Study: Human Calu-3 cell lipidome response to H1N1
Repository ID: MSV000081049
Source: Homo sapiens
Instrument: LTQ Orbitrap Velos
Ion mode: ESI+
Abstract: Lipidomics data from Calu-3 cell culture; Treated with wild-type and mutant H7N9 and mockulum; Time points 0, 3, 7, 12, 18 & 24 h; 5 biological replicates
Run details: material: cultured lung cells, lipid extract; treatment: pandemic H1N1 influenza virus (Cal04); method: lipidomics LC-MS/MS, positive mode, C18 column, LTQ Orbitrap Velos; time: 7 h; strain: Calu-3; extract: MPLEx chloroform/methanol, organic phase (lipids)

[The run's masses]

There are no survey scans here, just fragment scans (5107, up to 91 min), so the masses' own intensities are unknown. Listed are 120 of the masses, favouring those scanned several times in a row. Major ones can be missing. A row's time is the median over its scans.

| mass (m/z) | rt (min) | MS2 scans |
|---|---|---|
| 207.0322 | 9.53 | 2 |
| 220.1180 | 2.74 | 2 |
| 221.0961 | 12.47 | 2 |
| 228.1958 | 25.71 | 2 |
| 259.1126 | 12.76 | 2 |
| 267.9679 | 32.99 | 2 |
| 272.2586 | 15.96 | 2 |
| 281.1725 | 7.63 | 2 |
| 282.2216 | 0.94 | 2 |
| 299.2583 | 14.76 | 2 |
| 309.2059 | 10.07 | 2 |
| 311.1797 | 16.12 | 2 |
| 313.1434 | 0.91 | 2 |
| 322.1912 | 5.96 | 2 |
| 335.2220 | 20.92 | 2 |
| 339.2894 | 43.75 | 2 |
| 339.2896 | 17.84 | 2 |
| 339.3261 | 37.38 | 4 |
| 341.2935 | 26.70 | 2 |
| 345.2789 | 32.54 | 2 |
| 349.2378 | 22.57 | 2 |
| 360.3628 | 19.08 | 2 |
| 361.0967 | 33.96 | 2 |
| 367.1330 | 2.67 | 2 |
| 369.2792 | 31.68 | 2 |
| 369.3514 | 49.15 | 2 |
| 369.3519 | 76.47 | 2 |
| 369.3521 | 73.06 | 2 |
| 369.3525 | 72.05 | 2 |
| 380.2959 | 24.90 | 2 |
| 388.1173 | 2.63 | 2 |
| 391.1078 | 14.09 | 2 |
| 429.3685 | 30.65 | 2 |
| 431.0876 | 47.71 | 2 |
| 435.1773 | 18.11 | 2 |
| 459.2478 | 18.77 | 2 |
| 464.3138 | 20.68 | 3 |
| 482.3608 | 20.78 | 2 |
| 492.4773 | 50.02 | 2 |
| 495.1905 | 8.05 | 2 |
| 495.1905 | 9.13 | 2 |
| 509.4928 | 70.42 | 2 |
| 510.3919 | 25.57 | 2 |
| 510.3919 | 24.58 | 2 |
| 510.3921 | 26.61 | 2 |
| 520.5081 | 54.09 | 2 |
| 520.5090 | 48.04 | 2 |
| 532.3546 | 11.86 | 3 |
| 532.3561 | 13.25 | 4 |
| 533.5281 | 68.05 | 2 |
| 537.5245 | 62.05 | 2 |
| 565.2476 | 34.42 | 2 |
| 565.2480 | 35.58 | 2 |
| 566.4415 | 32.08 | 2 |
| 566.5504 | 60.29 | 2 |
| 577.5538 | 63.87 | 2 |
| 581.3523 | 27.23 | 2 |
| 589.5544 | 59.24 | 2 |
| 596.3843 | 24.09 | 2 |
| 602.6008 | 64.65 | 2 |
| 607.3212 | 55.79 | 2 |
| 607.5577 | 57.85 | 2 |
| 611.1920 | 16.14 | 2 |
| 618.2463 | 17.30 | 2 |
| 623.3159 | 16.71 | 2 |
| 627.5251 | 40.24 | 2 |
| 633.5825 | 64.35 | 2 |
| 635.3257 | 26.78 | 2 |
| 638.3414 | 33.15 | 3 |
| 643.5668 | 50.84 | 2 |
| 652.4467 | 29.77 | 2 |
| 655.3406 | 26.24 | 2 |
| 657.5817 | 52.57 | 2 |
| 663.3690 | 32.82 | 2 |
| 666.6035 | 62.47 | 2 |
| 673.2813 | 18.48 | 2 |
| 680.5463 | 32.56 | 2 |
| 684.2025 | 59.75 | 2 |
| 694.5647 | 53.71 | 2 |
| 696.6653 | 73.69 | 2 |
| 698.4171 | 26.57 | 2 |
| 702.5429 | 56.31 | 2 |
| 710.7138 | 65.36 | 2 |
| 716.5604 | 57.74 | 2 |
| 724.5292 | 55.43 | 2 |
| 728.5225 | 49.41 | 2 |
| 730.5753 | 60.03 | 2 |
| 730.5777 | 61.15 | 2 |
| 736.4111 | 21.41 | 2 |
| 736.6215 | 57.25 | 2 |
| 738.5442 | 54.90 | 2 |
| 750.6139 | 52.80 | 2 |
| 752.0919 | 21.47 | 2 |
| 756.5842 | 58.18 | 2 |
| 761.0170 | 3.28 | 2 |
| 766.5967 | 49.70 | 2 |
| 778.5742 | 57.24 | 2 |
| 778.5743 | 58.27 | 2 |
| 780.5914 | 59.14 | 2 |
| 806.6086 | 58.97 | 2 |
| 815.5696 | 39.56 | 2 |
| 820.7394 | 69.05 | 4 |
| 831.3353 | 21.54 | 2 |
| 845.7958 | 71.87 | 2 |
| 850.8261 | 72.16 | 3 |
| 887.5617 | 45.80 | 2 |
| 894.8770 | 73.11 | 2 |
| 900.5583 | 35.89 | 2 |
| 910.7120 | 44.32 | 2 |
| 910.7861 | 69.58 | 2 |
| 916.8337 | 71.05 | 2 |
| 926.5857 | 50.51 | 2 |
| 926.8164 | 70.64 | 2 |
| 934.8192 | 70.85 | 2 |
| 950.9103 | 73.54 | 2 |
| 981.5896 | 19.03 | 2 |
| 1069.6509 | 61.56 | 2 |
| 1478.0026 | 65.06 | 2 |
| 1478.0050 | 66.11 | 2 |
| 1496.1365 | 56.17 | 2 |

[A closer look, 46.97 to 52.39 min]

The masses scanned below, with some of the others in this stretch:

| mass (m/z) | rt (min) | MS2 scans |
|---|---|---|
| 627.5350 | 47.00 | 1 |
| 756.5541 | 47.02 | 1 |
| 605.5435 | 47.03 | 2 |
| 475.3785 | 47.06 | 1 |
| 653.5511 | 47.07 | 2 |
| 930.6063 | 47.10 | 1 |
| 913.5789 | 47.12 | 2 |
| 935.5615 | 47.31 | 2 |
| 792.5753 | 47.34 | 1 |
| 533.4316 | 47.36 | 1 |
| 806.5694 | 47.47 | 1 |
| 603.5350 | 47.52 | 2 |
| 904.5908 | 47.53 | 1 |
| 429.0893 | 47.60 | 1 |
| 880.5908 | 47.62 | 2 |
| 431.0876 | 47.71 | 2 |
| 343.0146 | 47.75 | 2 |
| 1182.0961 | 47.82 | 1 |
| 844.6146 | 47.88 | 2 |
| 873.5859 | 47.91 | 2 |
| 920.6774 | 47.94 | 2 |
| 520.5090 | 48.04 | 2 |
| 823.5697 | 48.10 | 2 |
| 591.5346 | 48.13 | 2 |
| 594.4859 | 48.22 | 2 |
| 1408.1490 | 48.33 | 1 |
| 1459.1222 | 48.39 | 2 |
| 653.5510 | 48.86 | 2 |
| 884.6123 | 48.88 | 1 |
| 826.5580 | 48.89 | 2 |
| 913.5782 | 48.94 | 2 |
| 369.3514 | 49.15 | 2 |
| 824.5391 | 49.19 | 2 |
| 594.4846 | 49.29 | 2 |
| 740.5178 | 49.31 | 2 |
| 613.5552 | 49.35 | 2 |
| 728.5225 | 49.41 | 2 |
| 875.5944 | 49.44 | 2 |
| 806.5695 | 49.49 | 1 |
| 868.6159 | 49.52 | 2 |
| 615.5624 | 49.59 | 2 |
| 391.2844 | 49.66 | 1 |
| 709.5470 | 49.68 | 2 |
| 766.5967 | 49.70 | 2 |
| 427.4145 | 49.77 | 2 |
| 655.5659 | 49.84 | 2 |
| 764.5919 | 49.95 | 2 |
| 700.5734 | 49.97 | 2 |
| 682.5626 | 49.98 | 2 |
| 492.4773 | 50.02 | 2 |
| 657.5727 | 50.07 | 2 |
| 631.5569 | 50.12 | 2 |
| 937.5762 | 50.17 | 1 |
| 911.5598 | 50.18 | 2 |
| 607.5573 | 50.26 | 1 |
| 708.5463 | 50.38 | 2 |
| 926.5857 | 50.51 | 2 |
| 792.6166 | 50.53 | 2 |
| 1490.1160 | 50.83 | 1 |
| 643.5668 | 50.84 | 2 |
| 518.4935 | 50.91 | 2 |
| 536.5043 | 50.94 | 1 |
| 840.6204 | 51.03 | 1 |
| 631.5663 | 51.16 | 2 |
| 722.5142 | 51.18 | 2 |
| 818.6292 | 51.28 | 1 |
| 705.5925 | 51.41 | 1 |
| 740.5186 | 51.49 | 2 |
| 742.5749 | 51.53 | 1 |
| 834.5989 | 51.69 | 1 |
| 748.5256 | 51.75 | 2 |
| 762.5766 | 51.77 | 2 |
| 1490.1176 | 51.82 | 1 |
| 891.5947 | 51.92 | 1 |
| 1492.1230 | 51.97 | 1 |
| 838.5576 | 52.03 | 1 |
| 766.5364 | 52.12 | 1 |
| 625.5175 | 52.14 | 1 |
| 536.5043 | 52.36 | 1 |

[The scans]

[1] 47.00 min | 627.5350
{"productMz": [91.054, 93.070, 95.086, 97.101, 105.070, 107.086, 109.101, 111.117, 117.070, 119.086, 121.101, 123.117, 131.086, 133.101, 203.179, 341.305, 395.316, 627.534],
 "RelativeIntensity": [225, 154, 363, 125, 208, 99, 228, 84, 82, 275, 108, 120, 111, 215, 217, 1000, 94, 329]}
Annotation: Ion formula probably C41H71O4+.
Fragment ions: 627.534: precursor | 395.316: C24H43O4+ | 341.305: C21H41O3+ | 203.179: C15H23+ | 133.101: C10H13+ | 131.086: C10H11+ | 123.117: C9H15+ | 121.101: C9H13+ | 119.086: C9H11+ | 117.070: C9H9+ | 111.117: C8H15+ | 109.101: C8H13+ | 107.086: C8H11+ | 105.070: C8H9+ | 97.101: C7H13+ | 95.086: C7H11+ | 93.070: C7H9+ | 91.054: C7H7+

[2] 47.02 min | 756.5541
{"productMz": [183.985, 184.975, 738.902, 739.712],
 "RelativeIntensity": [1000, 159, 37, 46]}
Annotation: Composition C42H79NO8P+; not identified further. A better scan would help confirm this. Much of the strong signal is not assigned to this ion.

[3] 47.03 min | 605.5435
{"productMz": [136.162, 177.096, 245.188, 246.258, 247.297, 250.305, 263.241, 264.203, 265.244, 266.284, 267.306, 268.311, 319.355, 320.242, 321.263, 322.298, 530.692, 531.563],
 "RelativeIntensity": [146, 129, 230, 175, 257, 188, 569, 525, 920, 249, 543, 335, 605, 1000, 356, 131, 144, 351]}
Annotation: No annotation.

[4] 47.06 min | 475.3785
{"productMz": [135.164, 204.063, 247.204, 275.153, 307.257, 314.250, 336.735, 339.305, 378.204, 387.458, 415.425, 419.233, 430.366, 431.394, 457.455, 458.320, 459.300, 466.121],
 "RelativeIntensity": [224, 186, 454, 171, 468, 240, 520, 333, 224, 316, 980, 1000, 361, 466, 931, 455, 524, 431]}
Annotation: Ion formula probably C30H51O4+. A better scan would help confirm this.

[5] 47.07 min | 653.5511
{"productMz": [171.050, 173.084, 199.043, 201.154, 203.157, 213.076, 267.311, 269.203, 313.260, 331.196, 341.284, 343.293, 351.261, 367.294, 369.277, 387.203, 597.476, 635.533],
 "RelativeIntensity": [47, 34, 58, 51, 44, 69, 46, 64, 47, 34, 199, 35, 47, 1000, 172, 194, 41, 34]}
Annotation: Composition C43H73O4+; not identified further. A better scan would help confirm this. Much of the strong signal is not assigned to this ion.

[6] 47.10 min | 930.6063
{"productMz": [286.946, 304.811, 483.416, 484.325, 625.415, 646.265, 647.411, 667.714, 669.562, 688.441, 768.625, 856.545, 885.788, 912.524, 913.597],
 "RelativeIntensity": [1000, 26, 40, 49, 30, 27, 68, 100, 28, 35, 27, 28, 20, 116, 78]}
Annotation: Ion formula probably C49H89NO13P+. A better scan would help confirm this.
Fragment ions: 647.411: C30H64O12P+

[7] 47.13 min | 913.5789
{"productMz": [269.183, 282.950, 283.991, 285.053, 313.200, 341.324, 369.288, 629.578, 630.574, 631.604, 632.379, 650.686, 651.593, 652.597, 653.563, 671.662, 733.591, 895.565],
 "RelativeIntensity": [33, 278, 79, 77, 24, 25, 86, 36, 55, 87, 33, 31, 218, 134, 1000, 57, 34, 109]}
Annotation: A weak lead: PI 40:5, C49H85O13P, [M+H]+. A better scan would help confirm this.
Fragment ions: 895.565: C49H84O12P+ (loss of H2O) | 652.597: C48H76+• | 651.593: C41H79O5+ | 631.604: C42H79O3+ | 285.053: C12H14O6P+

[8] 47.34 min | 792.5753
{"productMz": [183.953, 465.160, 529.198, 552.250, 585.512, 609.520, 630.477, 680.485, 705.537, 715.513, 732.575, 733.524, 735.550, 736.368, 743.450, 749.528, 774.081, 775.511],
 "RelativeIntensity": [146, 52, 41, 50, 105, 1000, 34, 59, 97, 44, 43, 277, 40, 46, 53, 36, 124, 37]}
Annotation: A weak lead: PS 36:0, C42H82NO10P, [M+H]+.
Fragment ions: 735.550: C40H80O9P+ (loss of C2H3NO) | 680.485: C35H71NO9P+ | 609.520: C34H74O6P+

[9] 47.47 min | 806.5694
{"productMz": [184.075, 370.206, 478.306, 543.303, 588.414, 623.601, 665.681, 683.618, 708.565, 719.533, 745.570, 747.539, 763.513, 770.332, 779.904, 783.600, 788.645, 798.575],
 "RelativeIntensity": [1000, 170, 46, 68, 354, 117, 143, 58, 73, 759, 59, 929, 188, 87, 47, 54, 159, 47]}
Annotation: Likely formula C46H80NO8P ([M+H]+, ion C46H81NO8P+).

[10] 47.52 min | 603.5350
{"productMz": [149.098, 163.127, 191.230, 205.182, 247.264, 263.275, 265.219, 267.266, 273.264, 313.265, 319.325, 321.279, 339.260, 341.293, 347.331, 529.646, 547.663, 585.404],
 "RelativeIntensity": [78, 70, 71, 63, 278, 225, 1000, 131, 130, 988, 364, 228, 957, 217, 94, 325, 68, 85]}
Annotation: Ion formula probably C39H71O4+.

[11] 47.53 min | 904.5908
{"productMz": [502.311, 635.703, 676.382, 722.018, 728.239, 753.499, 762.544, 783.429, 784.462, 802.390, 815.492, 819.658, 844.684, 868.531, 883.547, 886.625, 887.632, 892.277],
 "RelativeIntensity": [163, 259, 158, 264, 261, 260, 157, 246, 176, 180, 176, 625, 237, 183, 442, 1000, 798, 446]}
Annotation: Ion formula probably C47H87NO13P+. Much of the strong signal is not assigned to this ion.

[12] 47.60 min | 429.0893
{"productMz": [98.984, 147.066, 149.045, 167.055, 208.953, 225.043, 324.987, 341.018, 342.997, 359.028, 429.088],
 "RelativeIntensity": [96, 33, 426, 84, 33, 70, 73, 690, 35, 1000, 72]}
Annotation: Likely siloxane background ion.

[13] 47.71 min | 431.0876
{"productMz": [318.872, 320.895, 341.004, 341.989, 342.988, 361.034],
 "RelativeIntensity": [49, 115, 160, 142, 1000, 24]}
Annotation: Likely inorganic or metal-containing ion. A better scan would help confirm this.

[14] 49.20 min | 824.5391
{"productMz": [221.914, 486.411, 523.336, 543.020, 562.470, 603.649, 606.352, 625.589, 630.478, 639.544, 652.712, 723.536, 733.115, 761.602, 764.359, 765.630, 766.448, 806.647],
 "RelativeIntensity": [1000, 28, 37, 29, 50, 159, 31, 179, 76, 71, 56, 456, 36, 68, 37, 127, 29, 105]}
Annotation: Composition C43H80NNaO10P+; not identified further. A better scan would help confirm this. Much of the strong signal is not assigned to this ion.

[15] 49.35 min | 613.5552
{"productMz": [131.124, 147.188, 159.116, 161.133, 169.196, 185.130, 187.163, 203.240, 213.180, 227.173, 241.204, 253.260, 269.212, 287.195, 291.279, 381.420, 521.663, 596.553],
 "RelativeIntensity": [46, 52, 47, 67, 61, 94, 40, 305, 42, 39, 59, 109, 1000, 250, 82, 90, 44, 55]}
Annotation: Fragments with one fitting formula: 169.196 C12H25+, 161.133 C12H17+.

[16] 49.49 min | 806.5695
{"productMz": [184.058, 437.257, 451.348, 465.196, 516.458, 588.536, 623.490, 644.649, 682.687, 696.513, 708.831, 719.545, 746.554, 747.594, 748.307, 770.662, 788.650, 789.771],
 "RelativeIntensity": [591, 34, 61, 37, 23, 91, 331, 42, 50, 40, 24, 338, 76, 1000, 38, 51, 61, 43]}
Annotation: Ion formula probably C46H81NO8P+.

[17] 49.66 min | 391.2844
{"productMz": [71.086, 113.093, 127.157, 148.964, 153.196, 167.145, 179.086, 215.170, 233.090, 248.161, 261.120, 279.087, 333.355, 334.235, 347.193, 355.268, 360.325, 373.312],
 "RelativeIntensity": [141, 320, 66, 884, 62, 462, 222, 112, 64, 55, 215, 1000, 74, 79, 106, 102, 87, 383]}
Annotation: Ion formula probably C24H39O4+. Much of the strong signal is not assigned to this ion.

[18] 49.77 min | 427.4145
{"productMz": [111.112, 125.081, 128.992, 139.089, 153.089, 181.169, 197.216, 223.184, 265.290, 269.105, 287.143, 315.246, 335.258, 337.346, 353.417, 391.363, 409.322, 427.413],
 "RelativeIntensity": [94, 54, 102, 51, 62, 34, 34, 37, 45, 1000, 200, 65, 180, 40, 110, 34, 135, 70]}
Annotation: Ion formula probably C27H55O3+. This ion alone may not settle the call. Much of the strong signal is not assigned to this ion.

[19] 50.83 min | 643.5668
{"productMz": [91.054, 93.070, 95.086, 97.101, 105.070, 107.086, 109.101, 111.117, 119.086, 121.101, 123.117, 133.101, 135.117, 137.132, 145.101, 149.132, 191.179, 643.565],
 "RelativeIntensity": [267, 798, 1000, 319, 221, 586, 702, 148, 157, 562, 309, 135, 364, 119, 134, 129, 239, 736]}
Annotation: Ion formula probably C42H75O4+.
Fragment ions: 643.565: precursor | 191.179: C14H23+ | 149.132: C11H17+ | 145.101: C11H13+ | 137.132: C10H17+ | 135.117: C10H15+ | 133.101: C10H13+ | 123.117: C9H15+ | 121.101: C9H13+ | 119.086: C9H11+ | 111.117: C8H15+ | 109.101: C8H13+ | 107.086: C8H11+ | 105.070: C8H9+ | 97.101: C7H13+ | 95.086: C7H11+ | 93.070: C7H9+ | 91.054: C7H7+

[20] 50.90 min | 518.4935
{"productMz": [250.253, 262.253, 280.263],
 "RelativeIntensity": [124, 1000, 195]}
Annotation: Composition C34H64NO2+; not identified further.
Fragment ions: 280.263: C18H34NO+ | 262.253: C18H32N+ | 250.253: C17H32N+

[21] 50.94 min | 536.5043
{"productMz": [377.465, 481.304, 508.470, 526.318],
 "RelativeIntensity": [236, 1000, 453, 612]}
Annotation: Ion formula probably C34H66NO3+. This ion alone may not settle the call.

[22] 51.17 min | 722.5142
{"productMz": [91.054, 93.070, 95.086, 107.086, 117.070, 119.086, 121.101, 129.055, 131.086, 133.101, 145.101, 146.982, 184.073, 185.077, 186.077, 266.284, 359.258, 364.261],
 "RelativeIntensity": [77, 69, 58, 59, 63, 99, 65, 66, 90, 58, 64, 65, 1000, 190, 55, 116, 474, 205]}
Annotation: Composition C41H73NO7P+; not identified further. Likely class: Glycerophospholipids.
Fragment ions: 364.261: C18H39NO4P+ | 359.258: C23H35O3+ | 266.284: C18H36N+ | 184.073: C5H15NO4P+ | 145.101: C11H13+ | 133.101: C10H13+ | 131.086: C10H11+ | 129.055: C6H9O3+ | 121.101: C9H13+ | 119.086: C9H11+ | 117.070: C9H9+ | 107.086: C8H11+ | 95.086: C7H11+ | 93.070: C7H9+ | 91.054: C7H7+

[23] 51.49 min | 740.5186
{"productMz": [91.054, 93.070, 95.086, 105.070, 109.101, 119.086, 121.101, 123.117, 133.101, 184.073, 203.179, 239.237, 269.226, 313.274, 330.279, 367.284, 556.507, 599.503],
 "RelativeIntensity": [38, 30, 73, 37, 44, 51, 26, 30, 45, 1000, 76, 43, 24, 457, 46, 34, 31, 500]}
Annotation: Composition C41H75NO8P+; not identified further.
Fragment ions: 599.503: C39H67O4+ | 330.279: C22H36NO+ | 313.274: C19H37O3+ | 239.237: C16H31O+ | 203.179: C15H23+ | 184.073: C5H15NO4P+ | 133.101: C10H13+ | 119.086: C9H11+ | 109.101: C8H13+ | 95.086: C7H11+

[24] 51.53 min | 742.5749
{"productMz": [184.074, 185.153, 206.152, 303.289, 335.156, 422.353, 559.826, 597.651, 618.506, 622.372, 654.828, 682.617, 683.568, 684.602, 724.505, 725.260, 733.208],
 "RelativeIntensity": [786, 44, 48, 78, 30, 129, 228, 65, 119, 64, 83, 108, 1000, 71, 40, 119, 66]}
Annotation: ether phosphatidylcholine; PC O-34:3; C42H80NO7P; [M+H]+.
Fragment ions: 303.289: C18H39O3+ | 185.153: C11H21O2+ | 184.074: C5H15NO4P+

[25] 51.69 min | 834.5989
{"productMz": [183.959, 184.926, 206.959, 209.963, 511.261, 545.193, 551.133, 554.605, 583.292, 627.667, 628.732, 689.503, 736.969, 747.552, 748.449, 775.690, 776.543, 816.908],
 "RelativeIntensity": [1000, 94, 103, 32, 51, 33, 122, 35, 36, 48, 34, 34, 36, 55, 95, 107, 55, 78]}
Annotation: Ion formula probably C48H85NO8P+. A better scan would help confirm this. Much of the strong signal is not assigned to this ion.

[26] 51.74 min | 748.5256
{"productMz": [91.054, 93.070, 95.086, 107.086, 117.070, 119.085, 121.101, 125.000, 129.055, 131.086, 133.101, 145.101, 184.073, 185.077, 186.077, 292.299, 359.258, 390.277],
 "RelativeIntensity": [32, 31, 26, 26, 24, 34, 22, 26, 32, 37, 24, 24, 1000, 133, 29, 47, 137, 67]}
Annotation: Composition C43H75NO7P+; not identified further.
Fragment ions: 390.277: C20H41NO4P+ | 359.258: C23H35O3+ | 292.299: C20H38N+ | 184.073: C5H15NO4P+

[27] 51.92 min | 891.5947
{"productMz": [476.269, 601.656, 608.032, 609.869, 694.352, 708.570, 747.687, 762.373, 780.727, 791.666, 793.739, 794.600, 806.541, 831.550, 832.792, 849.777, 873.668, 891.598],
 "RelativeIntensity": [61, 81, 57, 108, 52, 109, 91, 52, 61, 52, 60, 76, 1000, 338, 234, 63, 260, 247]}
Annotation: Ion formula probably C47H88O13P+. This ion alone may not settle the call.

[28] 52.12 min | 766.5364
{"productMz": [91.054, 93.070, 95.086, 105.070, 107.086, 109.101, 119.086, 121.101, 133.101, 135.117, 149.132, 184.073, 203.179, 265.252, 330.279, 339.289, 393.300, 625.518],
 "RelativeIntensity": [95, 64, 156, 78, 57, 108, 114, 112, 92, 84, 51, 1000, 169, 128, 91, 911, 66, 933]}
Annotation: Composition C43H77NO8P+; not identified further.
Fragment ions: 625.518: C41H69O4+ | 393.300: C24H41O4+ | 339.289: C21H39O3+ | 330.279: C22H36NO+ | 265.252: C18H33O+ | 203.179: C15H23+ | 184.073: C5H15NO4P+ | 149.132: C11H17+ | 135.117: C10H15+ | 133.101: C10H13+ | 121.101: C9H13+ | 119.086: C9H11+ | 109.101: C8H13+ | 107.086: C8H11+ | 105.070: C8H9+ | 95.086: C7H11+ | 93.070: C7H9+ | 91.054: C7H7+

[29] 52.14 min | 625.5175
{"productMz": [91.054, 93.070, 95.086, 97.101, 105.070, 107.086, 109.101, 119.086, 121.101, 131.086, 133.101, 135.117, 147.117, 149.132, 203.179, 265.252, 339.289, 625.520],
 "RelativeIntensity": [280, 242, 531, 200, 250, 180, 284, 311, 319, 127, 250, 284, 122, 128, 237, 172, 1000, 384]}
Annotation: Composition C41H69O4+; not identified further.
Fragment ions: 625.520: precursor | 339.289: C21H39O3+ | 265.252: C18H33O+ | 203.179: C15H23+ | 149.132: C11H17+ | 147.117: C11H15+ | 135.117: C10H15+ | 133.101: C10H13+ | 131.086: C10H11+ | 121.101: C9H13+ | 119.086: C9H11+ | 109.101: C8H13+ | 107.086: C8H11+ | 105.070: C8H9+ | 97.101: C7H13+ | 95.086: C7H11+ | 93.070: C7H9+ | 91.054: C7H7+

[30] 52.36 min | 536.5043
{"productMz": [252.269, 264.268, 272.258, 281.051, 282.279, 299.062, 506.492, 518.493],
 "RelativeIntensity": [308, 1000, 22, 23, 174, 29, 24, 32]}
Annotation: Level 3: Cer 18:1;O2/16:1 | C34H65NO3 | [M+H]+.
Fragment ions: 282.279: C18H36NO+ | 264.268: C18H34N+ | 252.269: C17H34N+

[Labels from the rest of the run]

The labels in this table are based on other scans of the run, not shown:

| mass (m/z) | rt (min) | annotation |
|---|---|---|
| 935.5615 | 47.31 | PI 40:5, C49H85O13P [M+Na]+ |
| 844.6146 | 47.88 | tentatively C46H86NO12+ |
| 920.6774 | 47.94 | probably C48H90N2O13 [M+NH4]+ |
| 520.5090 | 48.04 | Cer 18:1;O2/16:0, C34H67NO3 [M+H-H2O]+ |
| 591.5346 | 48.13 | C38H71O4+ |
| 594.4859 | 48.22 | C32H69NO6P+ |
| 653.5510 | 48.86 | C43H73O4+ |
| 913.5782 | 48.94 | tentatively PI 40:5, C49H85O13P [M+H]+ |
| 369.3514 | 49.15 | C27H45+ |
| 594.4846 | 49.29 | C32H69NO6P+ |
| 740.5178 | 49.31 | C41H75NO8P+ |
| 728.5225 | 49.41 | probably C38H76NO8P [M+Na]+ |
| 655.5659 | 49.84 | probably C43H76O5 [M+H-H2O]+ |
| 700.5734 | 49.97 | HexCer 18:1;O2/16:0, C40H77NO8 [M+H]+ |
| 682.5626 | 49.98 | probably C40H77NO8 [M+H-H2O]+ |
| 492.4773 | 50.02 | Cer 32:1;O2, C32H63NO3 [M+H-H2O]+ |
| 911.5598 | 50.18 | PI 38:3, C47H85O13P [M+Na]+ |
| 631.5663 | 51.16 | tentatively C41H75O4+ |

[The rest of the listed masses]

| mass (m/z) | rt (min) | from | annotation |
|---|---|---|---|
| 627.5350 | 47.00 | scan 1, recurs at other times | tentatively C41H71O4+ (perhaps background, or a peak's tail) |
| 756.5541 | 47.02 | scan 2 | probably C42H79NO8P+ (the spectrum may be mixed) |
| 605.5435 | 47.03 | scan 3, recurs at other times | no label (perhaps background, or a peak's tail) |
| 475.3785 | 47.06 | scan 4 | tentatively C30H51O4+ |
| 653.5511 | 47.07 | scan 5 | probably C43H73O4+ (the spectrum may be mixed) |
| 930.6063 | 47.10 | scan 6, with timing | probably [M+NH4]+ of the molecule that gives 913.5789 (tentatively PI 40:5) |
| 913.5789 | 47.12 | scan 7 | tentatively PI 40:5, C49H85O13P [M+H]+ |
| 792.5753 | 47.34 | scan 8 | tentatively PS 36:0, C42H82NO10P [M+H]+ |
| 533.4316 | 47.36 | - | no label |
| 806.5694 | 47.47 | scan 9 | probably C46H80NO8P [M+H]+ |
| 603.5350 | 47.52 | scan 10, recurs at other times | tentatively C39H71O4+ (perhaps background, or a peak's tail) |
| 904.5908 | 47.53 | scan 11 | tentatively C47H87NO13P+ (the spectrum may be mixed) |
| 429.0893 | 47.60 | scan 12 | probably a siloxane background ion |
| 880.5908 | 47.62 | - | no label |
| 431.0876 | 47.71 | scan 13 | probably an inorganic or metal-containing ion |
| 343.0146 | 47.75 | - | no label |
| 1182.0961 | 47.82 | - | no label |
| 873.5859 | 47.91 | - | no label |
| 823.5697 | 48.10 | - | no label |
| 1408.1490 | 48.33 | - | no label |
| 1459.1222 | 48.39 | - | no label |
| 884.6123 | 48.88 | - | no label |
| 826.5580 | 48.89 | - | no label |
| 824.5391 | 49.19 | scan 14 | probably C43H80NNaO10P+ (the spectrum may be mixed) |
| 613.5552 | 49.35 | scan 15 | no label |
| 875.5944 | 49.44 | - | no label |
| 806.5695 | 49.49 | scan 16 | tentatively C46H81NO8P+ |
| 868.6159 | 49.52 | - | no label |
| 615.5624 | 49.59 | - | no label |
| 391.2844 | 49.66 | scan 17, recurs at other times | tentatively C24H39O4+ (the spectrum may be mixed) (perhaps background, or a peak's tail) |
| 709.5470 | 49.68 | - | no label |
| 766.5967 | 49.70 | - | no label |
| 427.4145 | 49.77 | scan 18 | tentatively C27H55O3+ (the spectrum may be mixed) |
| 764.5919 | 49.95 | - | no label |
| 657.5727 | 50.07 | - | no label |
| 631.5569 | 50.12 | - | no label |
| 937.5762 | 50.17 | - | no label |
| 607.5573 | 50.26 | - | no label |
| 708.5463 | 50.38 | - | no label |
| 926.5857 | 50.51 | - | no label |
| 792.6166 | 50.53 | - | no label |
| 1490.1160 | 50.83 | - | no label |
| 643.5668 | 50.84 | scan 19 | tentatively C42H75O4+ |
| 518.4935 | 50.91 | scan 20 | C34H64NO2+ |
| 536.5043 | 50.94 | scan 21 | tentatively C34H66NO3+ |
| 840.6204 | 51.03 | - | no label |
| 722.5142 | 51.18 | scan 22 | C41H73NO7P+ |
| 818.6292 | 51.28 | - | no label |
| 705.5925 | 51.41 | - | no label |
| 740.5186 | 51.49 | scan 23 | C41H75NO8P+ |
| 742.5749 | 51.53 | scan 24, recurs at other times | PC O-34:3, C42H80NO7P [M+H]+ (perhaps background, or a peak's tail) |
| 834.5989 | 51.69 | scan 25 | tentatively C48H85NO8P+ (the spectrum may be mixed) |
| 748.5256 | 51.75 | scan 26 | C43H75NO7P+ |
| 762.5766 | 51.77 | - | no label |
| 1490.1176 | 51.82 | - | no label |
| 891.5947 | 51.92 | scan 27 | tentatively C47H88O13P+ |
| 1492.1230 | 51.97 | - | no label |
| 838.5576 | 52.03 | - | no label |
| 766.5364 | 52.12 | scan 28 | C43H77NO8P+ |
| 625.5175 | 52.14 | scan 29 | C41H69O4+ |
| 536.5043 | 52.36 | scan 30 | Cer 18:1;O2/16:1, C34H65NO3 [M+H]+ |

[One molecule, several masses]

- At 47.12 min, 2 masses probably come from one molecule, tentatively PI 40:5 (C49H85O13P): 913.5789 [M+H]+ and 930.6063 [M+NH4]+.